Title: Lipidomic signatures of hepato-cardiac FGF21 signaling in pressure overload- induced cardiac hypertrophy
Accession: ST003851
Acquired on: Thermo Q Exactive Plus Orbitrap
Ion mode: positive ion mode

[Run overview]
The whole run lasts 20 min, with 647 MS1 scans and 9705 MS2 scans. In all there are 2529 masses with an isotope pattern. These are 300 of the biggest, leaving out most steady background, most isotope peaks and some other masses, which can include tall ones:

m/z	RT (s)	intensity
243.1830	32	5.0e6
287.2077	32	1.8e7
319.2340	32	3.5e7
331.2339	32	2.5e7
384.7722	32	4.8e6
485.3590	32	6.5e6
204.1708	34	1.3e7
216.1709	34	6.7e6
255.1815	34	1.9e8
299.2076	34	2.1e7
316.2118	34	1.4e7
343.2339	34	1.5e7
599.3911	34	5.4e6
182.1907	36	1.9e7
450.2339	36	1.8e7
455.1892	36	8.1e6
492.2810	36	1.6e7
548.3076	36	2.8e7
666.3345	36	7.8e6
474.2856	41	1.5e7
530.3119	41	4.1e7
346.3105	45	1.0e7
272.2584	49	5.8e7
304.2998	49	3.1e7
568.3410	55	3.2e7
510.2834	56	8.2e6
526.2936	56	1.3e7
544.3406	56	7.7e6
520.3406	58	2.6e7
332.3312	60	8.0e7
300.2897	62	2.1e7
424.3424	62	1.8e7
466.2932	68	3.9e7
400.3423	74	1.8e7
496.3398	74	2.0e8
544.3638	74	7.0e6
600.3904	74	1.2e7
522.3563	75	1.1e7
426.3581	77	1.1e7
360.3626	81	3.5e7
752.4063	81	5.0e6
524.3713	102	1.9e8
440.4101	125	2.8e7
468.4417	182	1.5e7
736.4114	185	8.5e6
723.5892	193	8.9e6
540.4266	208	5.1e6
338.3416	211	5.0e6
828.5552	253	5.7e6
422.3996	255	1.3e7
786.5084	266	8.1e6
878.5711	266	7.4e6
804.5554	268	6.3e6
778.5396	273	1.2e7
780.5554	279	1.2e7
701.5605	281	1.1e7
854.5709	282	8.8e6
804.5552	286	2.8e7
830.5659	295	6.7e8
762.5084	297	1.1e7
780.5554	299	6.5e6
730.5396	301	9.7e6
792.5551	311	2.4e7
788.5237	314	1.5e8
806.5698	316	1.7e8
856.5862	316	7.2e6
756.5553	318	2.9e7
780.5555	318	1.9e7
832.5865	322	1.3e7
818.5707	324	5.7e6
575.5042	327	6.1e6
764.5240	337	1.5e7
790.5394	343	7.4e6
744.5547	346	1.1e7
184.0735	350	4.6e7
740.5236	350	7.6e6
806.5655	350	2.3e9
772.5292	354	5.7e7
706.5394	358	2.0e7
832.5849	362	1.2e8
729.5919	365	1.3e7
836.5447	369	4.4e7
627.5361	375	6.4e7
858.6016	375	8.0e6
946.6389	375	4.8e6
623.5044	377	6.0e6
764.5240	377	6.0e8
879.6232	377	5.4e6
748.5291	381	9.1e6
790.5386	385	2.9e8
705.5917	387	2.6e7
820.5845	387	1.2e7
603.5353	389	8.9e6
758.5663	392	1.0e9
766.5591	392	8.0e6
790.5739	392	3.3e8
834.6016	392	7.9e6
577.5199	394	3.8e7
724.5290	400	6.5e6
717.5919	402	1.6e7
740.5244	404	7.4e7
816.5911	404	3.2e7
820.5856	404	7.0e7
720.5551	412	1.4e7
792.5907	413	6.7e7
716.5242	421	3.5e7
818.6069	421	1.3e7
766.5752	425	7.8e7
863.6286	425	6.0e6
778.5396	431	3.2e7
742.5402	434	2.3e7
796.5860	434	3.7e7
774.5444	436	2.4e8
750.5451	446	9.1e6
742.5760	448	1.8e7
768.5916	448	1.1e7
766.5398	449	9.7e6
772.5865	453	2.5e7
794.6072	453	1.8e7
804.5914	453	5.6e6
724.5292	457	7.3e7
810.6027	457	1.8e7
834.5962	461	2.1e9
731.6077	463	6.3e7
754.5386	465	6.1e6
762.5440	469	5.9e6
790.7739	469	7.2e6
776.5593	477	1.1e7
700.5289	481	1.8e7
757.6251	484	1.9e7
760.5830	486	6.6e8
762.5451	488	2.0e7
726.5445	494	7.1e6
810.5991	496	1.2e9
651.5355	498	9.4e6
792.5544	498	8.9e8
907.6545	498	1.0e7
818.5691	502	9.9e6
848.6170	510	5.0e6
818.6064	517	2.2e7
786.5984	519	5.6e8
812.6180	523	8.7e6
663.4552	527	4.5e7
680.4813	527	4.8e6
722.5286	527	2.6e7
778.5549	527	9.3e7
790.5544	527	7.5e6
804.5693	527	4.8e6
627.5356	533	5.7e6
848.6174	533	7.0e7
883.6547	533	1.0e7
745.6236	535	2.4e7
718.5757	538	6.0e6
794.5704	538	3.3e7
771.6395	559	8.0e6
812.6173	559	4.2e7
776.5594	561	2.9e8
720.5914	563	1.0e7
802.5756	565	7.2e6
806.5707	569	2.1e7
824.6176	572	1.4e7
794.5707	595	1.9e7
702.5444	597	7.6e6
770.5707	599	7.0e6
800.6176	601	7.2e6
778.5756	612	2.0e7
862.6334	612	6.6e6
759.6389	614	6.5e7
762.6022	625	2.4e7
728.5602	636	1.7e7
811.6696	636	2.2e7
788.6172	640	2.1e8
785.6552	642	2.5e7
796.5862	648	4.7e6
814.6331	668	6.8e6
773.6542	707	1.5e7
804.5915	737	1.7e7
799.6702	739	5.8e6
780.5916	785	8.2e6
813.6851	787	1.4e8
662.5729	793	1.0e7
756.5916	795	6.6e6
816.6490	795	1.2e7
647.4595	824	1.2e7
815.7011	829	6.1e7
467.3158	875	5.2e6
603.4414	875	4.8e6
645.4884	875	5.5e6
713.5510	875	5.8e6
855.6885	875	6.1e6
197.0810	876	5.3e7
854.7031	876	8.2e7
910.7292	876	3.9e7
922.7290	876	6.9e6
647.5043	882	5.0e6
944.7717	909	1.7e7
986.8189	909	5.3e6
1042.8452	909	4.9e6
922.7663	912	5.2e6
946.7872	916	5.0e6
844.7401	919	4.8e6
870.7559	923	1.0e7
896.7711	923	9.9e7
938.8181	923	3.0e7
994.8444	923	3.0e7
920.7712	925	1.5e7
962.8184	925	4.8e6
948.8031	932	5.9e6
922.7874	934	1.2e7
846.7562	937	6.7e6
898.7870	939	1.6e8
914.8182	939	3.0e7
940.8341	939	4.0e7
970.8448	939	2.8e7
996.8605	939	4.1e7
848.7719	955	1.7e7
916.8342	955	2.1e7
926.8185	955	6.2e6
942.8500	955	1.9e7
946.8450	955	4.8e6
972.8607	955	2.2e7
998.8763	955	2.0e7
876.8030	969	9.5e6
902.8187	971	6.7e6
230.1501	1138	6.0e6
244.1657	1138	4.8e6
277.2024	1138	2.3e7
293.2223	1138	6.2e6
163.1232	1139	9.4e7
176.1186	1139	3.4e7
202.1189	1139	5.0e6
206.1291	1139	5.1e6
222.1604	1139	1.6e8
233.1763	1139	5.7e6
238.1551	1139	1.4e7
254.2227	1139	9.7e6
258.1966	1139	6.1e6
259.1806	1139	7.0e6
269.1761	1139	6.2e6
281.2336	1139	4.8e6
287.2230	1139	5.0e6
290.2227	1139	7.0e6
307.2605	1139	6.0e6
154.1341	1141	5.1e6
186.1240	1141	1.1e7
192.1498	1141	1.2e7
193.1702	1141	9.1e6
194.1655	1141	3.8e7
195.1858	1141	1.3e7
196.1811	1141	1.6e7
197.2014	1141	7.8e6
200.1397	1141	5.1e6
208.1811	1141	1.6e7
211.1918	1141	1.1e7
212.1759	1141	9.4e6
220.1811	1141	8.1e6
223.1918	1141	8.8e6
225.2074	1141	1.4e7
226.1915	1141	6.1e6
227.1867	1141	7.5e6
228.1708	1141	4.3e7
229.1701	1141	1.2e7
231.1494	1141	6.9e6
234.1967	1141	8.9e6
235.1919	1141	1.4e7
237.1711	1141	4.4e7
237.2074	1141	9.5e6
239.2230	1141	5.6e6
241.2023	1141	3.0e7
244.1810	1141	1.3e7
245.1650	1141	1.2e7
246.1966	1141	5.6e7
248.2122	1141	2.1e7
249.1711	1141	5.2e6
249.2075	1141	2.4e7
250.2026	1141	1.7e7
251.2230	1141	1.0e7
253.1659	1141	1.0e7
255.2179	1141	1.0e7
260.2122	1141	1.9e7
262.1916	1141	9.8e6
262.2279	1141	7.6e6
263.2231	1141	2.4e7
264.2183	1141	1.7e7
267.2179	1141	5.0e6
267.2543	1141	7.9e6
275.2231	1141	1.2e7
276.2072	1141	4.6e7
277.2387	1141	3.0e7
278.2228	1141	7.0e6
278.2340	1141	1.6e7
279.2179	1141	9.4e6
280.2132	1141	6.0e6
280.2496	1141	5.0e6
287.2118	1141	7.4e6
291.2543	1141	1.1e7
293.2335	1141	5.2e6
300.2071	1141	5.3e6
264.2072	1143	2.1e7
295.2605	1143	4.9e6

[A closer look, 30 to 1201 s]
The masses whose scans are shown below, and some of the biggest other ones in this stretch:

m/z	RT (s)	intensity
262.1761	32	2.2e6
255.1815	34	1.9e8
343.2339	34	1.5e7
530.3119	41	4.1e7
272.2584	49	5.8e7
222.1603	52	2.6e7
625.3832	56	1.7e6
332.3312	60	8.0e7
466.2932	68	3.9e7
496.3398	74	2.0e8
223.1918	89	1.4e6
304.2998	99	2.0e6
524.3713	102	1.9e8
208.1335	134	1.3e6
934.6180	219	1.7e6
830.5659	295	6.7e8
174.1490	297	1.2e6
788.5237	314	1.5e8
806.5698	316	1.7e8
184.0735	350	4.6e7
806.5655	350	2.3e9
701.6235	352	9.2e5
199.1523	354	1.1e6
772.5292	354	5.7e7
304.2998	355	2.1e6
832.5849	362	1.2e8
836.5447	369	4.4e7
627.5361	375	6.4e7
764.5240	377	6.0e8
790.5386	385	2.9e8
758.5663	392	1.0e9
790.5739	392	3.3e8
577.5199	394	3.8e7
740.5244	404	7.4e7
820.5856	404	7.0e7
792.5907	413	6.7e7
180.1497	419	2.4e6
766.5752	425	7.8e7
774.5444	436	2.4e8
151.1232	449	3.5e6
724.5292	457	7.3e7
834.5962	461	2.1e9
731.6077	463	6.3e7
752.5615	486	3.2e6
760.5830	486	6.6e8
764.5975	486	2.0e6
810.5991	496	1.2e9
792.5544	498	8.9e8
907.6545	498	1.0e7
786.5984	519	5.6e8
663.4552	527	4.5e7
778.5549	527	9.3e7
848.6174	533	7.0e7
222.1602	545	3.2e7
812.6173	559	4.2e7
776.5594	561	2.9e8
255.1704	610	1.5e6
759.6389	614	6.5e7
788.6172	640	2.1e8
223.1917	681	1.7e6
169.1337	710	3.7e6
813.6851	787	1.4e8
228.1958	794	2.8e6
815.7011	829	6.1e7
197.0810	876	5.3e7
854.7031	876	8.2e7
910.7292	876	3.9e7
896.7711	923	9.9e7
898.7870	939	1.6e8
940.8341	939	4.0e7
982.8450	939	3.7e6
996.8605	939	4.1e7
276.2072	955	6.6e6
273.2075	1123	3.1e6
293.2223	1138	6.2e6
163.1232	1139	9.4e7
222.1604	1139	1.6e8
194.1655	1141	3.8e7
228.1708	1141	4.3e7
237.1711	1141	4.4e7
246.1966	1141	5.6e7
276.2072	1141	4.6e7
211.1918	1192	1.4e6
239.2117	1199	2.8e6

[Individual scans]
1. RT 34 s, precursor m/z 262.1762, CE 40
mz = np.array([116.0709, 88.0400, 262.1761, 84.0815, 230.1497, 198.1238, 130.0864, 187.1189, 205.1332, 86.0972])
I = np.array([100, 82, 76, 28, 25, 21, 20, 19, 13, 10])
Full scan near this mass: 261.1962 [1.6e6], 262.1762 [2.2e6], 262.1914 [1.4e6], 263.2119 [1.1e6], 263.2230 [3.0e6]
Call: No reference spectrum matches. Candidate ion formulas, none certain: C11H24N3O4+ 0.38. Low-mass fragments fit 116.0709 C5H10NO2+, 88.0400 C3H6NO2+, 86.0972 C5H12N+, 84.0815 C5H10N+. Possible markers: 84.0815 (lysine or pipecolate immonium). The spectrum may be mixed.

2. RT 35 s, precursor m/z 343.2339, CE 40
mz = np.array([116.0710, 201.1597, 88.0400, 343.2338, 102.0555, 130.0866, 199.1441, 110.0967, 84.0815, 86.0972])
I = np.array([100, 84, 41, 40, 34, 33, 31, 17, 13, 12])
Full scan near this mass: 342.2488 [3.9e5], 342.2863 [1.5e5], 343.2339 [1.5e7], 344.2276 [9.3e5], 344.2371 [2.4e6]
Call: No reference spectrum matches. No formula scored well. Low-mass fragments fit 130.0866 C6H12NO2+, 116.0710 C5H10NO2+, 110.0967 C7H12N+, 102.0555 C4H8NO2+, 88.0400 C3H6NO2+, 86.0972 C5H12N+, 84.0815 C5H10N+.

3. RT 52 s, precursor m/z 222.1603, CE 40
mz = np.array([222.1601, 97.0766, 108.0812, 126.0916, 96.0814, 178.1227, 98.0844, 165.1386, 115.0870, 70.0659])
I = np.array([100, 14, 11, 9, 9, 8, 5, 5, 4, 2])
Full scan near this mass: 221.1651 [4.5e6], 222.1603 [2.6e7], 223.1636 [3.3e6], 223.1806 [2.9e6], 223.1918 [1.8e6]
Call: Tentative composition C12H20N3O+.
Peak assignments: 222.1601 C12H20N3O+ (precursor); 178.1227 C11H16NO+; 165.1386 C10H17N2+; 126.0916 C7H12NO+; 115.0870 C5H11N2O+; 108.0812 C7H10N+; 97.0766 C5H9N2+; 96.0814 C6H10N+; 70.0659 C4H8N+

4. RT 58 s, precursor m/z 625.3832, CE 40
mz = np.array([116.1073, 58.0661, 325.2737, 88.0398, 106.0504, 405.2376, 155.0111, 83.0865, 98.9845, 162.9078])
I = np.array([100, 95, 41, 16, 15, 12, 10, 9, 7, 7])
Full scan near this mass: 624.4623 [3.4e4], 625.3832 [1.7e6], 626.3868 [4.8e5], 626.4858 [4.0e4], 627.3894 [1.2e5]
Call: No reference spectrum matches. No formula scored well. Low-mass fragments fit 116.1073 C6H14NO+, 106.0504 C3H8NO3+, 88.0398 C3H6NO2+, 83.0865 C6H11+.

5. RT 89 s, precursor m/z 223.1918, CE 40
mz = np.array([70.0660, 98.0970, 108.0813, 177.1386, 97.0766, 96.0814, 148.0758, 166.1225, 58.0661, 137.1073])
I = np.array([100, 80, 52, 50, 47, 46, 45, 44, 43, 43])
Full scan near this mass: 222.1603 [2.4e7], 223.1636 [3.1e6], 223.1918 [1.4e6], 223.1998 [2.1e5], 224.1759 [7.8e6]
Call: Tentative composition C12H23N4+. This ion alone may not settle the call. The spectrum may be mixed.
Peak assignments: 177.1386 C11H17N2+; 166.1225 C8H14N4+•; 137.1073 C8H13N2+; 108.0813 C7H10N+; 98.0970 C6H12N+; 97.0766 C5H9N2+; 96.0814 C6H10N+; 70.0660 C4H8N+; 58.0661 C3H8N+

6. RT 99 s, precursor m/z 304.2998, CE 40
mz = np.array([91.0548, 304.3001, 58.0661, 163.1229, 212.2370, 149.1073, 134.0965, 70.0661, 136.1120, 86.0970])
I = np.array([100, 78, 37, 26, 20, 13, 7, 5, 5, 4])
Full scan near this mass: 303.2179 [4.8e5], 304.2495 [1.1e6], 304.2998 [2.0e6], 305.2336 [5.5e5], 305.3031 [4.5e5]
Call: Likely Benzododecinium, CCCCCCCCCCCC[N+](C)(C)Cc1ccccc1 or a close isomer (C21H38N, [M]+). Likely class: Benzene and substituted derivatives. The spectrum may be mixed.
Peak assignments: 304.3001 C21H38N+ (precursor); 136.1120 C9H14N+; 91.0548 C7H7+; 86.0970 C5H12N+; 70.0661 C4H8N+; 58.0661 C3H8N+

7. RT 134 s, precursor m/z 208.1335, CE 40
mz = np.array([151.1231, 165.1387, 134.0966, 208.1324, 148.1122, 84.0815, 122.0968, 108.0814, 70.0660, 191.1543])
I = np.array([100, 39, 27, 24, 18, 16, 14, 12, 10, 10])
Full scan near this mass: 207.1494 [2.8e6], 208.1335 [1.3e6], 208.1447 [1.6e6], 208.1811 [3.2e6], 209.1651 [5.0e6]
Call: Tentative composition C12H18NO2+. The call may need more than this one scan. The spectrum may be mixed.

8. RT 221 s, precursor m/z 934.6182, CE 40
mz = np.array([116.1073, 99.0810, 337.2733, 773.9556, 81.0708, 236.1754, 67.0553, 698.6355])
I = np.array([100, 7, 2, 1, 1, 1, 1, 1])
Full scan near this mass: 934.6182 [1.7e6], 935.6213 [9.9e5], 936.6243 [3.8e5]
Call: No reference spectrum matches. No formula scored well. Low-mass fragments fit 116.1073 C6H14NO+, 99.0810 C6H11O+.

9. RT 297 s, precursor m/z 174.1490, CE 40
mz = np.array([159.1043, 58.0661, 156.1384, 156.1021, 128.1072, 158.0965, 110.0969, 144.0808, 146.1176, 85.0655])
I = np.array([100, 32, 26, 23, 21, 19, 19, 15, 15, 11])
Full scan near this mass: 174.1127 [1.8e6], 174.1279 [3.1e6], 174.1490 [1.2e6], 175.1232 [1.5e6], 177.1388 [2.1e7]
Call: C9H20NO2+; most likely C9H19NO2 as [M+H]+. No structure assigned. The spectrum may be mixed.

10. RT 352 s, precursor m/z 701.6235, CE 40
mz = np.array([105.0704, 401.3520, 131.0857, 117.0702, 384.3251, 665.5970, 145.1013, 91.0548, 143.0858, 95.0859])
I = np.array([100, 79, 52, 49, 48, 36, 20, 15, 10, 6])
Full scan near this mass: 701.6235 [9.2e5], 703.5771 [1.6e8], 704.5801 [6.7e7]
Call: Tentatively CCCCCCC(O)CCCCCCCCCCC(=O)NCc1cccc(CNC(=O)CCCCCCCCCCC(O)CCCCCC)c1 or a related isomer (C44H80N2O4, [M+H]+).
Peak assignments: 145.1013 C11H13+; 143.0858 C11H11+; 131.0857 C10H11+; 117.0702 C9H9+; 105.0704 C8H9+; 95.0859 C7H11+; 91.0548 C7H7+

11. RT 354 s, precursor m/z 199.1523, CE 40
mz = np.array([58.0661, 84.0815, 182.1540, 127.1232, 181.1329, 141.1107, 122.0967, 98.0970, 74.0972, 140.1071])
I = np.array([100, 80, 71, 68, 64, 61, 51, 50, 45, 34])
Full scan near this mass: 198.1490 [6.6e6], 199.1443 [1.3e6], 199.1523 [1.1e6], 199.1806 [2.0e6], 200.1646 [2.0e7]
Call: Tentative composition C11H20NO2+. The selected precursor is its M+1 isotope peak. The spectrum may be mixed.

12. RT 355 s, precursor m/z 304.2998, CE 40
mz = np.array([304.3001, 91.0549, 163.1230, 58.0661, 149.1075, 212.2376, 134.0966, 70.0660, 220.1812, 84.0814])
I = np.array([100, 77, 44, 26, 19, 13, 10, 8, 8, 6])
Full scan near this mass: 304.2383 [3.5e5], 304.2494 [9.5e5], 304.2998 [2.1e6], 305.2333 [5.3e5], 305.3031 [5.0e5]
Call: Tentatively Benzododecinium, CCCCCCCCCCCC[N+](C)(C)Cc1ccccc1 or a related isomer (C21H38N, [M]+).
Peak assignments: 304.3001 C21H38N+ (precursor); 212.2376 C14H30N+; 91.0549 C7H7+; 84.0814 C5H10N+; 70.0660 C4H8N+; 58.0661 C3H8N+

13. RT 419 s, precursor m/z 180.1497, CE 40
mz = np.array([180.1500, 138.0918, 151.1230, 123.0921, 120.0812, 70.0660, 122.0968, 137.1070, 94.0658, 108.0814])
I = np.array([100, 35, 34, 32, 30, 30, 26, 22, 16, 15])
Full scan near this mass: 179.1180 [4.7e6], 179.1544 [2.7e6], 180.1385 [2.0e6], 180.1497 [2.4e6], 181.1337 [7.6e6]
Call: Ion formula C10H18N3+; adduct and structure open. The spectrum may be mixed.
Peak assignments: 180.1500 C10H18N3+ (precursor); 151.1230 C9H15N2+; 123.0921 C7H11N2+; 108.0814 C7H10N+; 94.0658 C6H8N+; 70.0660 C4H8N+

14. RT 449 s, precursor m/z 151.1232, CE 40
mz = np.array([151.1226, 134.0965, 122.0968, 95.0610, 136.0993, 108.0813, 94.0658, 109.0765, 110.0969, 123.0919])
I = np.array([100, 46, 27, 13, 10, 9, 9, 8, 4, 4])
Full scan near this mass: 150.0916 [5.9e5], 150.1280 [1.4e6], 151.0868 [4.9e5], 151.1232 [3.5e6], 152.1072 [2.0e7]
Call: C9H15N2+; most likely C9H14N2 as [M+H]+. No structure assigned.
Peak assignments: 151.1226 C9H15N2+ (precursor); 123.0919 C7H11N2+; 110.0969 C7H12N+; 109.0765 C6H9N2+; 108.0813 C7H10N+; 95.0610 C5H7N2+; 94.0658 C6H8N+

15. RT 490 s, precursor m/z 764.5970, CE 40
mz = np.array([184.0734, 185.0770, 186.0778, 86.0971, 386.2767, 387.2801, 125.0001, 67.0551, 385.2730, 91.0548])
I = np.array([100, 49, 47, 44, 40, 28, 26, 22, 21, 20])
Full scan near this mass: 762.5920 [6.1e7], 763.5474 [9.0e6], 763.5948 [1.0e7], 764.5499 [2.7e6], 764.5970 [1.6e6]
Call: Tentative composition C45H83NO6P+. The spectrum may be mixed.
Peak assignments: 387.2801 C24H37NO3+•; 385.2730 C18H42O6P+; 184.0734 C5H15NO4P+; 125.0001 C2H6O4P+; 91.0548 C7H7+; 86.0971 C5H12N+; 67.0551 C5H7+

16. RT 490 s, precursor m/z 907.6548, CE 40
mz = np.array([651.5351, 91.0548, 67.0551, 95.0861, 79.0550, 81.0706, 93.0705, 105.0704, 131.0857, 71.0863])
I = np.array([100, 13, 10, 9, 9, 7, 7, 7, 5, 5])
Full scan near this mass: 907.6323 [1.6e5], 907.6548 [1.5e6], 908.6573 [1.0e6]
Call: Tentative composition C51H92N2O9P+.
Peak assignments: 131.0857 C10H11+; 105.0704 C8H9+; 95.0861 C7H11+; 93.0705 C7H9+; 91.0548 C7H7+; 81.0706 C6H9+; 79.0550 C6H7+; 71.0863 C5H11+; 67.0551 C5H7+

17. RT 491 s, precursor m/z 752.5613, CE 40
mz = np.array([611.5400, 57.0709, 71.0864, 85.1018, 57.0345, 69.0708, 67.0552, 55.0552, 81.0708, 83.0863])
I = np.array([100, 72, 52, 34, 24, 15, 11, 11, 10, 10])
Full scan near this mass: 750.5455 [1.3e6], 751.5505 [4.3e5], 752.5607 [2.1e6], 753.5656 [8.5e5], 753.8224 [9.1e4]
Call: Ion formula C43H79NO7P+; adduct and structure open.
Peak assignments: 85.1018 C6H13+; 83.0863 C6H11+; 81.0708 C6H9+; 71.0864 C5H11+; 69.0708 C5H9+; 67.0552 C5H7+; 57.0709 C4H9+; 57.0345 C3H5O+; 55.0552 C4H7+

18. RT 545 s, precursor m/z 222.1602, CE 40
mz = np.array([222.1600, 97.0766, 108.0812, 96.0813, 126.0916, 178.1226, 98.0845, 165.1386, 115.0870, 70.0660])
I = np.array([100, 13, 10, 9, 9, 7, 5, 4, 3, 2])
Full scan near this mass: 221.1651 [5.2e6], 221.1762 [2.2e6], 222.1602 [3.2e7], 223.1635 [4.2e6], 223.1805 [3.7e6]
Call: Tentative composition C12H20N3O+.
Peak assignments: 222.1600 C12H20N3O+ (precursor); 178.1226 C11H16NO+; 165.1386 C10H17N2+; 126.0916 C7H12NO+; 115.0870 C5H11N2O+; 108.0812 C7H10N+; 97.0766 C5H9N2+; 96.0813 C6H10N+; 70.0660 C4H8N+

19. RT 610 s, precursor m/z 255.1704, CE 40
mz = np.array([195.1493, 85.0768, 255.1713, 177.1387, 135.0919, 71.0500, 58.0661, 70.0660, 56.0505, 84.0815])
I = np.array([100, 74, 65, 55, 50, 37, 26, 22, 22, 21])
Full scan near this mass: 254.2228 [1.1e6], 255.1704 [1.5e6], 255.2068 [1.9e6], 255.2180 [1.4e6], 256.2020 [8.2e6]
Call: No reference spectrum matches. No formula scored well. Mass differences fit C2H4O2 to 195.1493. Low-mass fragments fit 85.0768 C4H9N2+, 84.0815 C5H10N+, 71.0500 C4H7O+, 70.0660 C4H8N+. Possible markers: 84.0815 (lysine or pipecolate immonium), 70.0660 (proline immonium). The spectrum may be mixed.

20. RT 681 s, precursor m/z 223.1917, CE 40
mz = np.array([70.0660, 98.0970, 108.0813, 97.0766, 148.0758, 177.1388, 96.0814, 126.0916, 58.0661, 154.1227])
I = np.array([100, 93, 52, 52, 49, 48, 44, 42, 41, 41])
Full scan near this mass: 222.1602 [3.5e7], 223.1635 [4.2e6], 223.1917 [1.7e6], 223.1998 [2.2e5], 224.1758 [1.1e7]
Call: Tentative composition C12H23N4+. This ion alone may not settle the call. The spectrum may be mixed.
Peak assignments: 177.1388 C11H17N2+; 108.0813 C7H10N+; 98.0970 C6H12N+; 97.0766 C5H9N2+; 96.0814 C6H10N+; 70.0660 C4H8N+; 58.0661 C3H8N+

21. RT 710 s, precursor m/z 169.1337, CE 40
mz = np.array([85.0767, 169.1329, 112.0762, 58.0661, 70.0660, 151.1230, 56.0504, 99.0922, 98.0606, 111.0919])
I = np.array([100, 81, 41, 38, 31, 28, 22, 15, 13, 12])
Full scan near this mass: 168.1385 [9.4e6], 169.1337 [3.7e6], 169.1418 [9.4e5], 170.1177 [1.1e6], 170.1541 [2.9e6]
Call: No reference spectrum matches. No formula scored well. Mass differences fit H2O to 151.1230. Low-mass fragments fit 112.0762 C6H10NO+, 111.0919 C6H11N2+, 99.0922 C5H11N2+, 98.0606 C5H8NO+, 85.0767 C4H9N2+, 70.0660 C4H8N+. Possible markers: 70.0660 (proline immonium).

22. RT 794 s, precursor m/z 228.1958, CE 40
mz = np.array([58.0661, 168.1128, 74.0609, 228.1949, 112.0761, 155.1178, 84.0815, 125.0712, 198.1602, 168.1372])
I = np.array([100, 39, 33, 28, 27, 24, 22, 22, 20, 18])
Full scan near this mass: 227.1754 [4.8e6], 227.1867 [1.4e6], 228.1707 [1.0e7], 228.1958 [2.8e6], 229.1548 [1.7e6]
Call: Tentative composition C13H26NO2+. The spectrum may be mixed.
Peak assignments: 228.1949 C13H26NO2+ (precursor); 112.0761 C6H10NO+; 84.0815 C5H10N+; 74.0609 C3H8NO+; 58.0661 C3H8N+

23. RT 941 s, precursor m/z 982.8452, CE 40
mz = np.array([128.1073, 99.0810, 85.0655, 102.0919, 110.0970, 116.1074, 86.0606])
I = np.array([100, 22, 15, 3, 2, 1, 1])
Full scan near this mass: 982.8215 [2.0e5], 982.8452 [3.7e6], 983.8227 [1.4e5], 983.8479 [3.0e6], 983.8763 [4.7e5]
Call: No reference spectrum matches. No formula scored well. Low-mass fragments fit 128.1073 C7H14NO+, 99.0810 C6H11O+, 85.0655 C5H9O+.

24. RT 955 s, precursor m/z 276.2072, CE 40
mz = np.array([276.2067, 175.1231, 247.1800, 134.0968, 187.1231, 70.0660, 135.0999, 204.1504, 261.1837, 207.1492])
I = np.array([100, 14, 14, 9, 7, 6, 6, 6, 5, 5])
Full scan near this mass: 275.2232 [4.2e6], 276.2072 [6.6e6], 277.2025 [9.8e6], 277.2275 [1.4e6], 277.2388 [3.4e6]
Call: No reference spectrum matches. No formula scored well. Low-mass fragments fit 70.0660 C4H8N+. Possible markers: 70.0660 (proline immonium).

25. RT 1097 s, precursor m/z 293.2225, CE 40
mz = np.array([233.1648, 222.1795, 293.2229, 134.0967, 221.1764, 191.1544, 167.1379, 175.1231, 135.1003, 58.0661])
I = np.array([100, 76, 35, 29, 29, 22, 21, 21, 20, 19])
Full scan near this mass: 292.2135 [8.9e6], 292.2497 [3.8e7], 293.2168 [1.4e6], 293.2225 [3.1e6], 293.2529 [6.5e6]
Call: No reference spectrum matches. No formula scored well. The spectrum may be mixed.

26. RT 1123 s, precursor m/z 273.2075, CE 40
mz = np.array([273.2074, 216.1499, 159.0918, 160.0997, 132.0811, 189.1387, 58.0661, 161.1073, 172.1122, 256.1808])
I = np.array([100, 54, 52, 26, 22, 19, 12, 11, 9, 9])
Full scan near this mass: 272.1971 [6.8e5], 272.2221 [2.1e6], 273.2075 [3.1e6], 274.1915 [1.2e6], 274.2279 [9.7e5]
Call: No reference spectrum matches. No formula scored well. Mass differences fit NH3 to 256.1808. Low-mass fragments fit 132.0811 C9H10N+.

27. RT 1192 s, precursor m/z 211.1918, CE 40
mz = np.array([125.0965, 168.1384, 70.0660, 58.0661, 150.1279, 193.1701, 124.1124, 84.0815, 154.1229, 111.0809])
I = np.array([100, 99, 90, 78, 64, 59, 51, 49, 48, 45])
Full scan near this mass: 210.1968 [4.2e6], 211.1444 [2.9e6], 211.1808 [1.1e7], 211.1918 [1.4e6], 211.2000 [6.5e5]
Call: Ion formula C11H23N4+; adduct and structure open. This ion alone may not settle the call. The spectrum may be mixed.
Peak assignments: 150.1279 C10H16N+; 124.1124 C8H14N+; 84.0815 C5H10N+; 70.0660 C4H8N+; 58.0661 C3H8N+

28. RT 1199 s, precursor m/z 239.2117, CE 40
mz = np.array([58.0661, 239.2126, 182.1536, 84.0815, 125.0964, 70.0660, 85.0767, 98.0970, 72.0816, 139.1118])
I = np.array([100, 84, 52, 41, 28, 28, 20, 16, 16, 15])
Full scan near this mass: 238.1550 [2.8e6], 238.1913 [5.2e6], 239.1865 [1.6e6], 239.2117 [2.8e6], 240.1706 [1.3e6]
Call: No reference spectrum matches. No formula scored well. Low-mass fragments fit 125.0964 C8H13O+, 98.0970 C6H12N+, 85.0767 C4H9N2+, 84.0815 C5H10N+, 72.0816 C4H10N+, 70.0660 C4H8N+. Possible markers: 84.0815 (lysine or pipecolate immonium), 70.0660 (proline immonium). The spectrum may be mixed.

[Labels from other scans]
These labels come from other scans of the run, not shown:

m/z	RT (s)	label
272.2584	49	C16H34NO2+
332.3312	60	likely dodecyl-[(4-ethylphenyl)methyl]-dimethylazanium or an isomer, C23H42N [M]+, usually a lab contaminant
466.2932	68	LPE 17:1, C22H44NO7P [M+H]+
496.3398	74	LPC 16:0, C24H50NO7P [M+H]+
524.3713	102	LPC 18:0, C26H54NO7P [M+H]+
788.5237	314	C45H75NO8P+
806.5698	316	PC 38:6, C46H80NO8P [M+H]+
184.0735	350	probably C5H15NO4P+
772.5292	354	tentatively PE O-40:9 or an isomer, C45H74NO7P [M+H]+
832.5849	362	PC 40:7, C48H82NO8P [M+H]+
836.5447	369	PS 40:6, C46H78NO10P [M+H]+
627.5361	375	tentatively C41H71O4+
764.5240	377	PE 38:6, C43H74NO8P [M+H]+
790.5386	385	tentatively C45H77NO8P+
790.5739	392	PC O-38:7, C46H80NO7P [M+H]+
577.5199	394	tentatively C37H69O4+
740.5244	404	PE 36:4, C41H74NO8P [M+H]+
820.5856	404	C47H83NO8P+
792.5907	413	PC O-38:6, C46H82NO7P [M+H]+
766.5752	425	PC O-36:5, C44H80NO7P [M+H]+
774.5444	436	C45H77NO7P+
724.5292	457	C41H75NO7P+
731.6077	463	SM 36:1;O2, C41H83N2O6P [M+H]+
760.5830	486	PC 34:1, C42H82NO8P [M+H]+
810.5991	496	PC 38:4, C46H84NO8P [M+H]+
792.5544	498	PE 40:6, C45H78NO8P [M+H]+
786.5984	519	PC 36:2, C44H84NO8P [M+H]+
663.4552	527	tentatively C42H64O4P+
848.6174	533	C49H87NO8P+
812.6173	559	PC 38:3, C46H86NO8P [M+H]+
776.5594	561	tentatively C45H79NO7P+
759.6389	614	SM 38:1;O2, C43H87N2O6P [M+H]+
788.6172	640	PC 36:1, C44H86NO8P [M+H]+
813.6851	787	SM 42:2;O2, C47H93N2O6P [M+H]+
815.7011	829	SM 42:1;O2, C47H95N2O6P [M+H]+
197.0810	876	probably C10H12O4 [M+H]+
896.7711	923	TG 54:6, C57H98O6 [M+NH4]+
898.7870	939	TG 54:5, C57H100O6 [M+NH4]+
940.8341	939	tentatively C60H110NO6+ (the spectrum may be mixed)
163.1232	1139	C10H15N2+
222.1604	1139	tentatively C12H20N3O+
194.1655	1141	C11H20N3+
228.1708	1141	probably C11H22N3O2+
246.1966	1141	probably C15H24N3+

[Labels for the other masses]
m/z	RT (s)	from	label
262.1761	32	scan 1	unknown
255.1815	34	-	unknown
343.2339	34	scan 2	unknown
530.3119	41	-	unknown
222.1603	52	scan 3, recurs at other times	tentatively C12H20N3O+ (perhaps background, or a peak's tail)
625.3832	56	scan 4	unknown
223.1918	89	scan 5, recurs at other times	tentatively C12H23N4+ (the spectrum may be mixed) (perhaps background, or a peak's tail)
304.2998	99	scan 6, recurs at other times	likely Benzododecinium or an isomer, C21H38N [M]+ (the spectrum may be mixed), usually a lab contaminant (perhaps background, or a peak's tail)
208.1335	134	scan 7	tentatively C12H18NO2+ (the spectrum may be mixed)
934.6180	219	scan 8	unknown
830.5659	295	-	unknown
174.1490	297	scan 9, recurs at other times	probably C9H19NO2 [M+H]+ (the spectrum may be mixed) (perhaps background, or a peak's tail)
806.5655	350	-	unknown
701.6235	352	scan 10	tentatively CCCCCCC(O)CCCCCCCCCCC(=O)NCc1cccc(CNC(=O)CCCCCCCCCCC(O)CCCCCC)c1 or an isomer, C44H80N2O4 [M+H]+, usually a lab contaminant
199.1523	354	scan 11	perhaps an isotope peak of C11H20NO2+
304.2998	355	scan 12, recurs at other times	tentatively Benzododecinium or an isomer, C21H38N [M]+, usually a lab contaminant (perhaps background, or a peak's tail)
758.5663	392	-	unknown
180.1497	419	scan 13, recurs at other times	C10H18N3+ (the spectrum may be mixed) (perhaps background, or a peak's tail)
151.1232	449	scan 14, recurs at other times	probably C9H14N2 [M+H]+ (perhaps background, or a peak's tail)
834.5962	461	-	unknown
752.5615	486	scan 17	C43H79NO7P+
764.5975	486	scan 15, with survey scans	probably an isotope peak of 760.5830, and not the ion that its scan alone suggests
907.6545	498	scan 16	tentatively C51H92N2O9P+
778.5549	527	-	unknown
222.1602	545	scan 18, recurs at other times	tentatively C12H20N3O+ (perhaps background, or a peak's tail)
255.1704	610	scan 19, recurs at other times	unknown (perhaps background, or a peak's tail)
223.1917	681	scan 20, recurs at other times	tentatively C12H23N4+ (the spectrum may be mixed) (perhaps background, or a peak's tail)
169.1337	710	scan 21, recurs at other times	unknown (perhaps background, or a peak's tail)
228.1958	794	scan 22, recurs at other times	tentatively C13H26NO2+ (the spectrum may be mixed) (perhaps background, or a peak's tail)
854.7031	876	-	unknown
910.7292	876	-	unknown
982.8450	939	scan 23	unknown
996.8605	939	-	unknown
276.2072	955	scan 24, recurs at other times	unknown (perhaps background, or a peak's tail)
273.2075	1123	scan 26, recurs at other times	unknown (perhaps background, or a peak's tail)
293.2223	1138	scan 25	unknown
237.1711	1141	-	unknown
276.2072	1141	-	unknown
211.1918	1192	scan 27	probably C11H23N4+ (the spectrum may be mixed)
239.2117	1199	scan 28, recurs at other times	unknown (perhaps background, or a peak's tail)